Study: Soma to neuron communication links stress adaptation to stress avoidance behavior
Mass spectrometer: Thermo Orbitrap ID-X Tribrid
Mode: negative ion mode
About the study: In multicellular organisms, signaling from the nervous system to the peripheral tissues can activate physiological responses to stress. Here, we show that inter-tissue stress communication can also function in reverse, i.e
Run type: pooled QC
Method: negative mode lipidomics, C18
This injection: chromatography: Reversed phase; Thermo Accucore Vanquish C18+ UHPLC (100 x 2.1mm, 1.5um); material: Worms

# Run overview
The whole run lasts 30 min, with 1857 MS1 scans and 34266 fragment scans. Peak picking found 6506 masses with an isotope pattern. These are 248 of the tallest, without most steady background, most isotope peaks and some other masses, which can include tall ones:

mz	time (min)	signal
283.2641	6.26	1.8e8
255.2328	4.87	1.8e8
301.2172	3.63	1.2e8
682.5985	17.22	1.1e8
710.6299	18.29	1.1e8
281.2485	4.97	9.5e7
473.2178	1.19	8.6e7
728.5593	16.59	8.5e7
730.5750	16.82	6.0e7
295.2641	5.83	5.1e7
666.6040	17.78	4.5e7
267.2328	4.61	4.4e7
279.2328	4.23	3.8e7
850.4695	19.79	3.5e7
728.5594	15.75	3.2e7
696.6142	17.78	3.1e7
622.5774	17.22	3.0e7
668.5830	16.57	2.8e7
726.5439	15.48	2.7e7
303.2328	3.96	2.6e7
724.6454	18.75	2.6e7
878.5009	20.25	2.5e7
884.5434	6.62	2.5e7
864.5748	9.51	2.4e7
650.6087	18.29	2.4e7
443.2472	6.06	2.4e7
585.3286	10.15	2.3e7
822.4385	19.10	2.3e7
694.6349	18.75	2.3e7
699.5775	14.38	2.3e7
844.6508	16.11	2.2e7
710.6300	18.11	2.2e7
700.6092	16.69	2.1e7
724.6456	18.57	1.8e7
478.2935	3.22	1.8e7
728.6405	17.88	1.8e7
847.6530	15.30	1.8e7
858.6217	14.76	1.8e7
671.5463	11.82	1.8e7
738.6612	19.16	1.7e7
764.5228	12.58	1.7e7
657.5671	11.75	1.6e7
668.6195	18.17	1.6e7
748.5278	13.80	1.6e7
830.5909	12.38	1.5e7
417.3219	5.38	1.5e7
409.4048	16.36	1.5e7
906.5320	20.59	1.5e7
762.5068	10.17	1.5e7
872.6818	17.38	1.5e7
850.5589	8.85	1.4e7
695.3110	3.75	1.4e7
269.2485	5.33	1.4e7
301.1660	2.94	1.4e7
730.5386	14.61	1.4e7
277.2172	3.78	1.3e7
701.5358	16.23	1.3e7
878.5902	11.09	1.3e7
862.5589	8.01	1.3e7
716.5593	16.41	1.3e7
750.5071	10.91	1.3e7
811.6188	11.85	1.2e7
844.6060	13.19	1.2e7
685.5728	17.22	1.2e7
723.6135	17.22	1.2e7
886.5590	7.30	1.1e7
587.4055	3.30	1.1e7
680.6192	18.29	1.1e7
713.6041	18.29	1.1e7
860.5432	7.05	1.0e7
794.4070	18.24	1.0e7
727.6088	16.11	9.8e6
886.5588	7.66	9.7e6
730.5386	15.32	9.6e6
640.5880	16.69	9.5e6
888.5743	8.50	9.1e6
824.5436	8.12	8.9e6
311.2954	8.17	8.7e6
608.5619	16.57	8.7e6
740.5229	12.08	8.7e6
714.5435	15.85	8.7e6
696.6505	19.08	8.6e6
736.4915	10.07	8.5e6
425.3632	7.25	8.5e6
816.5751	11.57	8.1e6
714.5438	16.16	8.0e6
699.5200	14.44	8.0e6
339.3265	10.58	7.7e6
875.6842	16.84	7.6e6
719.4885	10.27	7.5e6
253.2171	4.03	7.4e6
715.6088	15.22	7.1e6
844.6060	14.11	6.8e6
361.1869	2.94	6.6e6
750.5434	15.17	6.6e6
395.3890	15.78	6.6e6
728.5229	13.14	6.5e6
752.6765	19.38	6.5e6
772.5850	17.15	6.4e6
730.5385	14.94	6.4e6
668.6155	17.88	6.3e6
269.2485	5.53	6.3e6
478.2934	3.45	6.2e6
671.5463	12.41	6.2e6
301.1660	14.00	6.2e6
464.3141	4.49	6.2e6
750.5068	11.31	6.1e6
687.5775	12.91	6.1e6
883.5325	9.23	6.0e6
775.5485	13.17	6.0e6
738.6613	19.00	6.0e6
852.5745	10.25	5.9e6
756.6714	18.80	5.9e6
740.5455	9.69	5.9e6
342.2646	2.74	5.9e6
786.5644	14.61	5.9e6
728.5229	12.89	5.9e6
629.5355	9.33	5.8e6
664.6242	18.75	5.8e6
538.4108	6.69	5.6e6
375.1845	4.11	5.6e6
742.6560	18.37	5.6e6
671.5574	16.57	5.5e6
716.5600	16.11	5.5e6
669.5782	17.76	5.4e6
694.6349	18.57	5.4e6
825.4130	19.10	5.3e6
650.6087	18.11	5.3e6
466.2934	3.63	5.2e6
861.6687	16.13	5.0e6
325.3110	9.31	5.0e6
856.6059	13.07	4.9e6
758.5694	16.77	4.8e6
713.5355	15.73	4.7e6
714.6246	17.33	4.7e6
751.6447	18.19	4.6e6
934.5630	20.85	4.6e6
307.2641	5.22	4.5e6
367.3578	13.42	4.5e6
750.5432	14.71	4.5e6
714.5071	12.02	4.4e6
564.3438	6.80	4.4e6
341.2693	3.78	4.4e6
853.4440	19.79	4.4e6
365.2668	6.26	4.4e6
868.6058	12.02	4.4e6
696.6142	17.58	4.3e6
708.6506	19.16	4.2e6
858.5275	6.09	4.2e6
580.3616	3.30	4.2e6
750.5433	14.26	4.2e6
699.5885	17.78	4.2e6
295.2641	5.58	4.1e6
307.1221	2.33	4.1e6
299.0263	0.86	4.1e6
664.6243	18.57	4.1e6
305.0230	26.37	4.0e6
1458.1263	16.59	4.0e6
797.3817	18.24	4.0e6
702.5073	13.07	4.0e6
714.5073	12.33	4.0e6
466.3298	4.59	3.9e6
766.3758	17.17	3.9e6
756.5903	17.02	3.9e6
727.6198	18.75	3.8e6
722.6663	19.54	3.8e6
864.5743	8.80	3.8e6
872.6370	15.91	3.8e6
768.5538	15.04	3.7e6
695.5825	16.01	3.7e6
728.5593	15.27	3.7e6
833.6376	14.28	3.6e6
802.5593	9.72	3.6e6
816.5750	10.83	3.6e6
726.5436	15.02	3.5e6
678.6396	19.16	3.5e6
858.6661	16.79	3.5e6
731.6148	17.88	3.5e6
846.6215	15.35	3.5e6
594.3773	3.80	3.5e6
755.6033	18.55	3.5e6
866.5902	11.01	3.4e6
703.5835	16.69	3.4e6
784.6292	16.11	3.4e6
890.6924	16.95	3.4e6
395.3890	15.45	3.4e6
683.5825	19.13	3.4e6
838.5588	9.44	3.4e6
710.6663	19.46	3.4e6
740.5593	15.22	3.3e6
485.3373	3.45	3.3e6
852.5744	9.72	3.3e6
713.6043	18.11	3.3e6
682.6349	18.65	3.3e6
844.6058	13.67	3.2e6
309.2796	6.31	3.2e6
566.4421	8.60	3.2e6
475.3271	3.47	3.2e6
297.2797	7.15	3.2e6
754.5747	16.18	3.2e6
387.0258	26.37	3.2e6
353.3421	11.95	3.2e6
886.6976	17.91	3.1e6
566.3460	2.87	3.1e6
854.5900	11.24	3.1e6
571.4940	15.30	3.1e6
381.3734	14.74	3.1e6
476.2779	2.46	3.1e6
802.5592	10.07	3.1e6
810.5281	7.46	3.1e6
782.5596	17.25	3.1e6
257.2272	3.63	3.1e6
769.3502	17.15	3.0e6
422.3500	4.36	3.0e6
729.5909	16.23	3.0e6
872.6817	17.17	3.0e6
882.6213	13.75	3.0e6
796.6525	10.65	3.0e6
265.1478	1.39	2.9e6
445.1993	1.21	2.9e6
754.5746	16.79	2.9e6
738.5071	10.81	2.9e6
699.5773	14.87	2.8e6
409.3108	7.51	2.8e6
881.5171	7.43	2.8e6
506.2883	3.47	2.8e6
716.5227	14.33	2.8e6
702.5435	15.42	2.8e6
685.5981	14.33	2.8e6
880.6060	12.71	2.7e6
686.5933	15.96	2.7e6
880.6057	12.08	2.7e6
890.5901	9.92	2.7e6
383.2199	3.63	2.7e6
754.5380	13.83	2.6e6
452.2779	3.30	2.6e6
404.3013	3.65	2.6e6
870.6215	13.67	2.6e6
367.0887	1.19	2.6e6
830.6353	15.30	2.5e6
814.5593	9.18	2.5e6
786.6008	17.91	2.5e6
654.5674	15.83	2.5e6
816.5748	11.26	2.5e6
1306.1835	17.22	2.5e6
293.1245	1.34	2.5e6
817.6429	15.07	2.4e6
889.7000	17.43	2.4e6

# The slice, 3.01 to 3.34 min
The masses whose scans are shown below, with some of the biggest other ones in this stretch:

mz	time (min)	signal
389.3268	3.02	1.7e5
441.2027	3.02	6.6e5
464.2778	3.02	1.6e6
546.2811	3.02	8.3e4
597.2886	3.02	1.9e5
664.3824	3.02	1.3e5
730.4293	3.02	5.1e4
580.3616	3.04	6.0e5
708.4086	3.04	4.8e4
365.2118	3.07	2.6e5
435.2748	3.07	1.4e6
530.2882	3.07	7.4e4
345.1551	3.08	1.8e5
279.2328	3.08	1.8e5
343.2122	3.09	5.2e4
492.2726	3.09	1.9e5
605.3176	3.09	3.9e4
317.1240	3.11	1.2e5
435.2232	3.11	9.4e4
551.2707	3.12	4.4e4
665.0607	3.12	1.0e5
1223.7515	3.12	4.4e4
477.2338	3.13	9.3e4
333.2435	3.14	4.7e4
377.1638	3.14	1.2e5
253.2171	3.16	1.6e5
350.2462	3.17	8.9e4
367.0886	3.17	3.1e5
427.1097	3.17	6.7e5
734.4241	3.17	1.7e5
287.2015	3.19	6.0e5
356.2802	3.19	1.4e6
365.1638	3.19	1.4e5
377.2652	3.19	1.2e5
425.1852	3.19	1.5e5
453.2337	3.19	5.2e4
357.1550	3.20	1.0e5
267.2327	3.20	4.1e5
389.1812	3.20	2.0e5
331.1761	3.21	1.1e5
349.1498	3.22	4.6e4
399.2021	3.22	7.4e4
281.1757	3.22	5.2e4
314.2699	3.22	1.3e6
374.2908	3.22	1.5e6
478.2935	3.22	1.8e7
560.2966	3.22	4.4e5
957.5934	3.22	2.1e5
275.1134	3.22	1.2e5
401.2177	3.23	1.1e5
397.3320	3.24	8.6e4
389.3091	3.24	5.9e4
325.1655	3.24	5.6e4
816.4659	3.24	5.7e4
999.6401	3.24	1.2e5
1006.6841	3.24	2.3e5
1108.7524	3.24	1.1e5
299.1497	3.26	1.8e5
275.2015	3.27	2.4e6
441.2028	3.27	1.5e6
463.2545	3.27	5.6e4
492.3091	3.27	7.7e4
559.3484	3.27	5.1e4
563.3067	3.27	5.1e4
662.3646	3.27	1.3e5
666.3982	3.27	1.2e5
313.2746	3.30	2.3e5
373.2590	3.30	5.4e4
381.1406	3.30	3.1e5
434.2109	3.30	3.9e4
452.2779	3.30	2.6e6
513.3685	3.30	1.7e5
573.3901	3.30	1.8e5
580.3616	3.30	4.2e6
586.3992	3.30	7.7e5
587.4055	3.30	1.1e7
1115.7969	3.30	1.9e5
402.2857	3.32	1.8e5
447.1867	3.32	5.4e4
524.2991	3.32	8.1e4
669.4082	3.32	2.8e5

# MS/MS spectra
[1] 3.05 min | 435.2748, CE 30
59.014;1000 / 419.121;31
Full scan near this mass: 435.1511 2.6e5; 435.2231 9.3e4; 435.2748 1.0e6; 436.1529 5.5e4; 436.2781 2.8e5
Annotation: Ion formula C25H39O6-; adduct and structure open. (p = 0.95).
Peak assignments:
  59.014 = C2H3O2-

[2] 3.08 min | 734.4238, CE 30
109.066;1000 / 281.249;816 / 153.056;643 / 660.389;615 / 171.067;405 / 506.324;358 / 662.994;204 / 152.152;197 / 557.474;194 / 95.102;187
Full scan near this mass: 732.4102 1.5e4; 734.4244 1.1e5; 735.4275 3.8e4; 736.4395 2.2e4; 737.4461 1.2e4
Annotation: Ion formula C36H65NO12P-; adduct and structure open. (p = 0.97).
Peak assignments:
  109.066 = C7H9O-
  153.056 = C8H9O3-
  171.067 = C8H11O4-
  281.249 = C18H33O2-
  506.324 = C25H49NO7P-
  660.389 = C33H59NO10P- (loss of C3H6O2)

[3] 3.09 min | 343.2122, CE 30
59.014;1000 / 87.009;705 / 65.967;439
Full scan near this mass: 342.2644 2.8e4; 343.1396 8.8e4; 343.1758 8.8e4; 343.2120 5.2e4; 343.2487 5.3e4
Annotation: Ion formula C18H31O6-; adduct and structure open. (p = 0.93).
Peak assignments:
  59.014 = C2H3O2-
  87.009 = C3H3O3-

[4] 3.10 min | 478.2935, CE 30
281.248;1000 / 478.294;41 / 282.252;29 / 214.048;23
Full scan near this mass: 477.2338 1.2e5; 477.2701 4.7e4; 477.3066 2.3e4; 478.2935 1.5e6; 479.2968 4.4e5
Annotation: [M-H]- of LPE 18:1, C23H46NO7P (rule-based lipid annotation).
Peak assignments:
  281.248 = C18H33O2-
  478.294 = C23H45NO7P- precursor

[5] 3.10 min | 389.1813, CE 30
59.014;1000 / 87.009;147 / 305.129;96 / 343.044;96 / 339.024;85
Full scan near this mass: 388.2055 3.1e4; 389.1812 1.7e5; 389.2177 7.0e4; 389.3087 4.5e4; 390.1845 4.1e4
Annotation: Ion formula C18H29O9-; adduct and structure open. (p = 0.94).
Peak assignments:
  59.014 = C2H3O2-
  87.009 = C3H3O3-

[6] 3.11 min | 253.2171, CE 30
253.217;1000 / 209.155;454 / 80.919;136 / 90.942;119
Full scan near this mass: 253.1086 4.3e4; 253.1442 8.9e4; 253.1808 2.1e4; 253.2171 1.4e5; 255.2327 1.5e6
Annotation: Ion formula C16H29O2-; adduct and structure open. May be an in-source fragment. (p = 1.00).
Peak assignments:
  209.155 = C13H21O2- (loss of C3H8)
  253.217 = C16H29O2- precursor

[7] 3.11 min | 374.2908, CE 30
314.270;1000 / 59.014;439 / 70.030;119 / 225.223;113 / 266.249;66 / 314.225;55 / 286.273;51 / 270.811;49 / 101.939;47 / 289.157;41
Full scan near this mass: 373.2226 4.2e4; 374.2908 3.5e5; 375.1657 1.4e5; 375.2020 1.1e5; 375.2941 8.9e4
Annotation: Ion formula C20H40NO5-; adduct and structure open. (p = 1.00).
Peak assignments:
  59.014 = C2H3O2-
  70.030 = C3H4NO-
  225.223 = C15H29O-
  266.249 = C17H32NO-
  314.270 = C18H36NO3- (loss of C2H4O2)

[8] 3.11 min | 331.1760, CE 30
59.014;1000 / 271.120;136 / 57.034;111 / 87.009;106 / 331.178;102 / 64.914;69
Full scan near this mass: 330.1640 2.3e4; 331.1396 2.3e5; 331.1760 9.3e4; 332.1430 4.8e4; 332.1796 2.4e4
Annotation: Ion formula C16H27O7-; adduct and structure open. (p = 0.98).
Peak assignments:
  57.034 = C3H5O-
  59.014 = C2H3O2-
  87.009 = C3H3O3-
  331.178 = C16H27O7- precursor

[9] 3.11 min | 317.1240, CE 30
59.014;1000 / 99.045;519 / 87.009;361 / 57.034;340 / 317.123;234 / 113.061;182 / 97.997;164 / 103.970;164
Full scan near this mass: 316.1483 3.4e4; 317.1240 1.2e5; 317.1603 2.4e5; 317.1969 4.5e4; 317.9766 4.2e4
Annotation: Best ion formula, uncertain: C14H21O8-. (p = 0.57) The spectrum may be mixed.
Peak assignments:
  57.034 = C3H5O-
  59.014 = C2H3O2-
  87.009 = C3H3O3-
  99.045 = C5H7O2-
  113.061 = C6H9O2-
  317.123 = C14H21O8- precursor

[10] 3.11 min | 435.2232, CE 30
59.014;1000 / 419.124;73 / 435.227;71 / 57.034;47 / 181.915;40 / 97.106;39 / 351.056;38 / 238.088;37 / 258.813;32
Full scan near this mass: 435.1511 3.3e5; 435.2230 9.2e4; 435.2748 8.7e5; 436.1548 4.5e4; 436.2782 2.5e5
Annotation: Best ion formula, uncertain: C20H35O10-. This scan alone may not settle the call. (p = 0.82) The spectrum may be mixed.
Peak assignments:
  57.034 = C3H5O-
  59.014 = C2H3O2-
  435.227 = C20H35O10- precursor

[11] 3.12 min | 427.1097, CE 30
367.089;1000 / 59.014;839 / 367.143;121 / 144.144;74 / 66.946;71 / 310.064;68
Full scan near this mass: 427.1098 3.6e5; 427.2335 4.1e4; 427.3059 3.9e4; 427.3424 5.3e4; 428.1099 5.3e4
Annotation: Losses from the precursor: C2H4O2 to 367.089. Candidate ion formulas, none certain: C26H20O4P- 0.83; C19H24ClN2O5S- 0.13. If right, neutral C26H21O4P, [M-H]-.

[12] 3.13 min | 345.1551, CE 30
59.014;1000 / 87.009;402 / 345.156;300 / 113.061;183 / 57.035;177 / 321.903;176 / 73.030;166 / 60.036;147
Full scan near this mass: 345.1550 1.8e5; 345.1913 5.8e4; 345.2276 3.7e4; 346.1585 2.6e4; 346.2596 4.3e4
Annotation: Ion formula C16H25O8-; adduct and structure open. (p = 0.97).
Peak assignments:
  57.035 = C3H5O-
  59.014 = C2H3O2-
  73.030 = C3H5O2-
  87.009 = C3H3O3-
  113.061 = C6H9O2-
  345.156 = C16H25O8- precursor

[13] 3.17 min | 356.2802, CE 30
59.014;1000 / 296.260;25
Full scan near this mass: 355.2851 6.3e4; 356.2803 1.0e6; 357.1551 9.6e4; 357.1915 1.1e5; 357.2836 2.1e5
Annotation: Ion formula C20H38NO4-; adduct and structure open. (p = 0.96).
Peak assignments:
  59.014 = C2H3O2-

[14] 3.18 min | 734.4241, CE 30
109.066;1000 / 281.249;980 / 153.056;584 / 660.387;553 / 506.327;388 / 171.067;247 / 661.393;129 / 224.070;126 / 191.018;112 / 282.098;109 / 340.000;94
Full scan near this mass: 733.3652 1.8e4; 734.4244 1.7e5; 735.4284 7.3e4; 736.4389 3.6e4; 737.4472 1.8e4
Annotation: Ion formula C36H65NO12P-; adduct and structure open. (p = 0.97).
Peak assignments:
  109.066 = C7H9O-
  153.056 = C8H9O3-
  224.070 = C7H15NO5P-
  281.249 = C18H33O2-
  282.098 = C13H16NO6-
  660.387 = C33H59NO10P- (loss of C3H6O2)

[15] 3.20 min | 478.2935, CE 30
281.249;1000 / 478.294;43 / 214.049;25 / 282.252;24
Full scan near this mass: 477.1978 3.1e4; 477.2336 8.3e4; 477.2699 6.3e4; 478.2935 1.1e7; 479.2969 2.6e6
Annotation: Ion formula C23H45NO7P-; adduct and structure open. May be an in-source fragment. (p = 1.00).
Peak assignments:
  281.249 = C18H33O2-
  478.294 = C23H45NO7P- precursor

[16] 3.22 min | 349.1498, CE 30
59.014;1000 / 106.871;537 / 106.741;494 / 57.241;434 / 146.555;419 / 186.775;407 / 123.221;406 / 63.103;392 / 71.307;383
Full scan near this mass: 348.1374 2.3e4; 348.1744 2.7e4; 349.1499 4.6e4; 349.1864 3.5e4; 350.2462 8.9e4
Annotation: Best ion formula, uncertain: C15H25O9-. Much of the strong signal is not assigned to this ion.

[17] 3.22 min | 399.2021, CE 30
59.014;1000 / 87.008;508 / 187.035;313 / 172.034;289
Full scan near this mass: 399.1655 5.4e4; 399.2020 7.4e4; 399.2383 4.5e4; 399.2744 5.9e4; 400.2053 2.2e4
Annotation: Best ion formula, uncertain: C20H31O8-. (p = 0.87) The spectrum may be mixed.
Peak assignments:
  59.014 = C2H3O2-
  87.008 = C3H3O3-

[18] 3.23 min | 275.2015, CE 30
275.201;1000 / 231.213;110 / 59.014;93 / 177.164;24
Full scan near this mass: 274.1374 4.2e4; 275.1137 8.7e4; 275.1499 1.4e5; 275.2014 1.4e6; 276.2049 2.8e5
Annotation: Ion formula C18H27O2-; adduct and structure open.

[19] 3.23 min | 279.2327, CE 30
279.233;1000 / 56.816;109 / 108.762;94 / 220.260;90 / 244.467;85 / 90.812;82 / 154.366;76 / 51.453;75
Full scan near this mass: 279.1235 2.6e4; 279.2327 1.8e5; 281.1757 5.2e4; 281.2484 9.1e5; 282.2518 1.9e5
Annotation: Best ion formula, uncertain: C18H31O2-. Another ion of the same compound would help confirm this.

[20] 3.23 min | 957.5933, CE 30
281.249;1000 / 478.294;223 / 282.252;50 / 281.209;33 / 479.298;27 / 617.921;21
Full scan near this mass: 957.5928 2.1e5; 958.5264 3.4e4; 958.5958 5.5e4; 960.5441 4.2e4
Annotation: Elutes with scan 4, and the two masses fit one molecule, C23H46NO7P, as [M-H]- there and [2M-H]- here. So this ion is probably C46H91N2O14P2-.
Peak assignments:
  281.249 = C18H33O2-
  478.294 = C23H45NO7P-

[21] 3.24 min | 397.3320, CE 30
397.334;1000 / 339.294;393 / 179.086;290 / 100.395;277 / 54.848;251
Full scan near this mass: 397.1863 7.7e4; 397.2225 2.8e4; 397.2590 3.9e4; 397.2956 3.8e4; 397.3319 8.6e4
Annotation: Ion formula C24H45O4-; adduct and structure open. This scan alone may not settle the call. The spectrum may be mixed.

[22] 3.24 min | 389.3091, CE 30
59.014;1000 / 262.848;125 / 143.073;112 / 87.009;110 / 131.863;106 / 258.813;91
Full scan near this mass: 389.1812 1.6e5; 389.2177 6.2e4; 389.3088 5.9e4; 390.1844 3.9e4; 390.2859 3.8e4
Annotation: Candidate ion formulas, none certain: C22H45O3S- 0.21. The spectrum may be mixed.

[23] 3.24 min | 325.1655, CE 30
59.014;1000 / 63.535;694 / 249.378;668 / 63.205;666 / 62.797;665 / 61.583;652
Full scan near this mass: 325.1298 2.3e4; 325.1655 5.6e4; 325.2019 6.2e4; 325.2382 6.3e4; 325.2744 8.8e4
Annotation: Ion formula C17H25O6-; adduct and structure open. Another ion of the same compound would help confirm this. The spectrum may be mixed.

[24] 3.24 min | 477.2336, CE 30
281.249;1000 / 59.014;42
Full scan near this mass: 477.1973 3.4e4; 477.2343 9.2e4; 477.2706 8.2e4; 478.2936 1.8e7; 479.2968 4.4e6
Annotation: Best ion formula, uncertain: C22H37O11-. This scan alone may not settle the call. (p = 0.71) The spectrum may be mixed.
Peak assignments:
  59.014 = C2H3O2-
  281.249 = C18H33O2-

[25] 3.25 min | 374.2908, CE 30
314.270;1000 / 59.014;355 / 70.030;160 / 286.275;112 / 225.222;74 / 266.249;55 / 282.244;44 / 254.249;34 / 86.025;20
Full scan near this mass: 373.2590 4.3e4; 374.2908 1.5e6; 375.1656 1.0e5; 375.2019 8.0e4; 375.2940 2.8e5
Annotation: Ion formula C20H40NO5-; adduct and structure open. (p = 1.00).
Peak assignments:
  59.014 = C2H3O2-
  70.030 = C3H4NO-
  225.222 = C15H29O-
  266.249 = C17H32NO-
  282.244 = C17H32NO2- (loss of C3H8O3)
  286.275 = C17H36NO2- (loss of C3H4O3)
  314.270 = C18H36NO3- (loss of C2H4O2)

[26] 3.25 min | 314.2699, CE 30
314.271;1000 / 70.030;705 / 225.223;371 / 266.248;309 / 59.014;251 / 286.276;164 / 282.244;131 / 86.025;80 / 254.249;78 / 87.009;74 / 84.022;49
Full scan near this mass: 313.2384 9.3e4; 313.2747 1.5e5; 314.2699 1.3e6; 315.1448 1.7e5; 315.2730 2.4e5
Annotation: Elutes with scan 7, and together they fit one molecule, C18H37NO3, as [M+CH3COO]- there and [M-H]- here. That would make the ion C18H36NO3-.
Peak assignments:
  59.014 = C2H3O2-
  70.030 = C3H4NO-
  86.025 = C3H4NO2-
  87.009 = C3H3O3-
  225.223 = C15H29O- (loss of C3H7NO2)
  254.249 = C16H32NO- (loss of C2H4O2)
  266.248 = C17H32NO- (loss of CH4O2)
  282.244 = C17H32NO2- (loss of CH4O)
  286.276 = C17H36NO2- (loss of CO)
  314.271 = C18H36NO3- precursor

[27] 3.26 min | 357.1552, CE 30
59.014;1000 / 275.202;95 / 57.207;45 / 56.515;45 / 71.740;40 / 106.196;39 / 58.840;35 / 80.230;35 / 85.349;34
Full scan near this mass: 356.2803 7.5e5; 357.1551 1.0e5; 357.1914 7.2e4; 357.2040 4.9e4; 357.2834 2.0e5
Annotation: Ion formula C17H25O8-; adduct and structure open. This scan alone may not settle the call. (p = 0.91) The spectrum may be mixed.
Peak assignments:
  59.014 = C2H3O2-

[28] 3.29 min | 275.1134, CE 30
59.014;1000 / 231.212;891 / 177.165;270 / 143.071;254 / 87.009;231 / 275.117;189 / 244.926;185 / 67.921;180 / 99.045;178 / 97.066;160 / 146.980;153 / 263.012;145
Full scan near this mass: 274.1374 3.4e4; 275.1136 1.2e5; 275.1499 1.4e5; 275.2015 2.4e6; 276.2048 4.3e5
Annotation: Best ion formula, uncertain: C12H19O7-. This scan alone may not settle the call. (p = 0.71) The spectrum may be mixed.
Peak assignments:
  59.014 = C2H3O2-
  87.009 = C3H3O3-
  97.066 = C6H9O-
  99.045 = C5H7O2-
  143.071 = C7H11O3-

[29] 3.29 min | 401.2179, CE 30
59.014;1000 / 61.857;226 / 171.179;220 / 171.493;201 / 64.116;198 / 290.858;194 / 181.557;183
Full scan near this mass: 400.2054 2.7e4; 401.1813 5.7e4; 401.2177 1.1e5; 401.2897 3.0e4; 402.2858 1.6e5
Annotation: Best ion formula, uncertain: C20H33O8-. Much of the strong signal is not assigned to this ion. The spectrum may be mixed.

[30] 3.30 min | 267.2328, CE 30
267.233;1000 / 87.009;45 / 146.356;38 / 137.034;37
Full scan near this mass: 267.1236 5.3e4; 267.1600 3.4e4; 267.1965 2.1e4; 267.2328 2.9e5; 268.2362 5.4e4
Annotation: Best ion formula, uncertain: C17H31O2-. Another ion of the same compound would help confirm this.

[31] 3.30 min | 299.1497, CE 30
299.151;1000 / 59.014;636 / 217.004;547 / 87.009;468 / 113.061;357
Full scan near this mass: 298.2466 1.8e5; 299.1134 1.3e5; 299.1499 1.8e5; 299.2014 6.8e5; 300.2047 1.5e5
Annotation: Ion formula C15H23O6-; adduct and structure open. Another ion of the same compound would help confirm this. (p = 0.96).
Peak assignments:
  59.014 = C2H3O2-
  87.009 = C3H3O3-
  113.061 = C6H9O2-
  299.151 = C15H23O6- precursor

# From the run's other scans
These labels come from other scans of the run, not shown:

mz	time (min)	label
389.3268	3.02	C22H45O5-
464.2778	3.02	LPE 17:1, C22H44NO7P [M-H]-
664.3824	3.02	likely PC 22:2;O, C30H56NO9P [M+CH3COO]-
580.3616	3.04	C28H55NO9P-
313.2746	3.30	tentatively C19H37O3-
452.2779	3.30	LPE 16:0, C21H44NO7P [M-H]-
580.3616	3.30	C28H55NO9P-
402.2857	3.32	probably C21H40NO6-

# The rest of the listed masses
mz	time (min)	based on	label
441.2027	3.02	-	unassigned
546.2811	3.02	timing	probably [M-H+CH3COONa]- of the molecule that gives 464.2778 (LPE 17:1)
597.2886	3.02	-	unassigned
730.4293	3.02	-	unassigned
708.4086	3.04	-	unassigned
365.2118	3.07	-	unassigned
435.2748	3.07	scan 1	C25H39O6-
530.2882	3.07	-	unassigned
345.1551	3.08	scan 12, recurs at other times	C16H25O8- (perhaps background, or a peak's tail)
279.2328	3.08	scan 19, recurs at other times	tentatively C18H31O2- (perhaps background, or a peak's tail)
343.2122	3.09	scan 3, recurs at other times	C18H31O6- (perhaps background, or a peak's tail)
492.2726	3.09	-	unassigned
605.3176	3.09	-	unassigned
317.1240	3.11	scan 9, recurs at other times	tentatively C14H21O8- (the spectrum may be mixed) (perhaps background, or a peak's tail)
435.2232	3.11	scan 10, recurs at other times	tentatively C20H35O10- (the spectrum may be mixed) (perhaps background, or a peak's tail)
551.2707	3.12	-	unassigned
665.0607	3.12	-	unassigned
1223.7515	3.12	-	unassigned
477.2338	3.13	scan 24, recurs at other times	tentatively C22H37O11- (the spectrum may be mixed) (perhaps background, or a peak's tail)
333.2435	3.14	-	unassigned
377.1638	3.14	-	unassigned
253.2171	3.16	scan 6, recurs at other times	C16H29O2- (perhaps background, or a peak's tail)
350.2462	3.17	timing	probably [M+Cl]- of the molecule that gives 374.2908 (C18H37NO3)
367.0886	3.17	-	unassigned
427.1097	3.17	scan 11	unassigned
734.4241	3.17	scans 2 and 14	C36H65NO12P-
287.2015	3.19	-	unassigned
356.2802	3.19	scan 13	C20H38NO4-
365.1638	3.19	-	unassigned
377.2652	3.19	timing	probably [M+NO3]- of the molecule that gives 374.2908 (C18H37NO3)
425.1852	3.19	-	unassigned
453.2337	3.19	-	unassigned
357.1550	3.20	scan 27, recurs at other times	probably C17H25O8- (the spectrum may be mixed) (perhaps background, or a peak's tail)
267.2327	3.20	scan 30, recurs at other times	tentatively C17H31O2- (perhaps background, or a peak's tail)
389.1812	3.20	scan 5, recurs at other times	C18H29O9- (perhaps background, or a peak's tail)
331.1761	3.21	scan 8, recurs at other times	C16H27O7- (perhaps background, or a peak's tail)
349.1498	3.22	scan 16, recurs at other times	tentatively C15H25O9- (the spectrum may be mixed) (perhaps background, or a peak's tail)
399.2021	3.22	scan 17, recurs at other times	tentatively C20H31O8- (the spectrum may be mixed) (perhaps background, or a peak's tail)
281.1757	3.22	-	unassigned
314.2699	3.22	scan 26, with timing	probably [M-H]- of the molecule that gives 374.2908 (C18H37NO3)
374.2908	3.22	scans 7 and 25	C20H40NO5-, which with 314.2699, 350.2462 and 377.2652 fits [M+CH3COO]- of C18H37NO3
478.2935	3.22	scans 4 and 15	LPE 18:1, C23H46NO7P [M-H]-
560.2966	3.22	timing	probably [M-H+CH3COONa]- of the molecule that gives 478.2935 (LPE 18:1)
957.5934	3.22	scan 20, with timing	probably [2M-H]- of the molecule that gives 478.2935 (LPE 18:1)
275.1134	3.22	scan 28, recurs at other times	tentatively C12H19O7- (the spectrum may be mixed) (perhaps background, or a peak's tail)
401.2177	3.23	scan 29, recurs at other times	tentatively C20H33O8- (the spectrum may be mixed) (perhaps background, or a peak's tail)
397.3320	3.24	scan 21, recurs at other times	probably C24H45O4- (the spectrum may be mixed) (perhaps background, or a peak's tail)
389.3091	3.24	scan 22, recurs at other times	unassigned (perhaps background, or a peak's tail)
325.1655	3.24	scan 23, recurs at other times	probably C17H25O6- (the spectrum may be mixed) (perhaps background, or a peak's tail)
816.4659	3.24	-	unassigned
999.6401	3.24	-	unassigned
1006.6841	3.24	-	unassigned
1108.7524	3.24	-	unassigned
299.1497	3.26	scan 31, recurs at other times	probably C15H23O6- (perhaps background, or a peak's tail)
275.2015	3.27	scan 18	probably C18H27O2-
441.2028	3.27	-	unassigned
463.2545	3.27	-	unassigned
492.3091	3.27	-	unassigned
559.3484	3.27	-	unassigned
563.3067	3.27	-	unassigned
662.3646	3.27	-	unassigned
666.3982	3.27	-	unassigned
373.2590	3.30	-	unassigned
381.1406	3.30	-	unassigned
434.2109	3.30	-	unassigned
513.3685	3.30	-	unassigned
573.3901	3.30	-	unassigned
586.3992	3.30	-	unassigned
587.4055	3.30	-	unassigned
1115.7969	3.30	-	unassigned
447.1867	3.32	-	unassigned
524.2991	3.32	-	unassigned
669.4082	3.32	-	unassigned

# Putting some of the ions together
- At 3.02 min, 2 masses probably come from one molecule, LPE 17:1 (C22H44NO7P): 464.2778 [M-H]- and 546.2811 [M-H+CH3COONa]-.
- At 3.22 min, 3 masses probably come from one molecule, LPE 18:1 (C23H46NO7P): 478.2935 [M-H]-, 560.2966 [M-H+CH3COONa]- and 957.5934 [2M-H]-.
- At 3.22 min, 4 masses probably come from one molecule, C18H37NO3: 374.2908 [M+CH3COO]-, 314.2699 [M-H]-, 350.2462 [M+Cl]- and 377.2652 [M+NO3]-.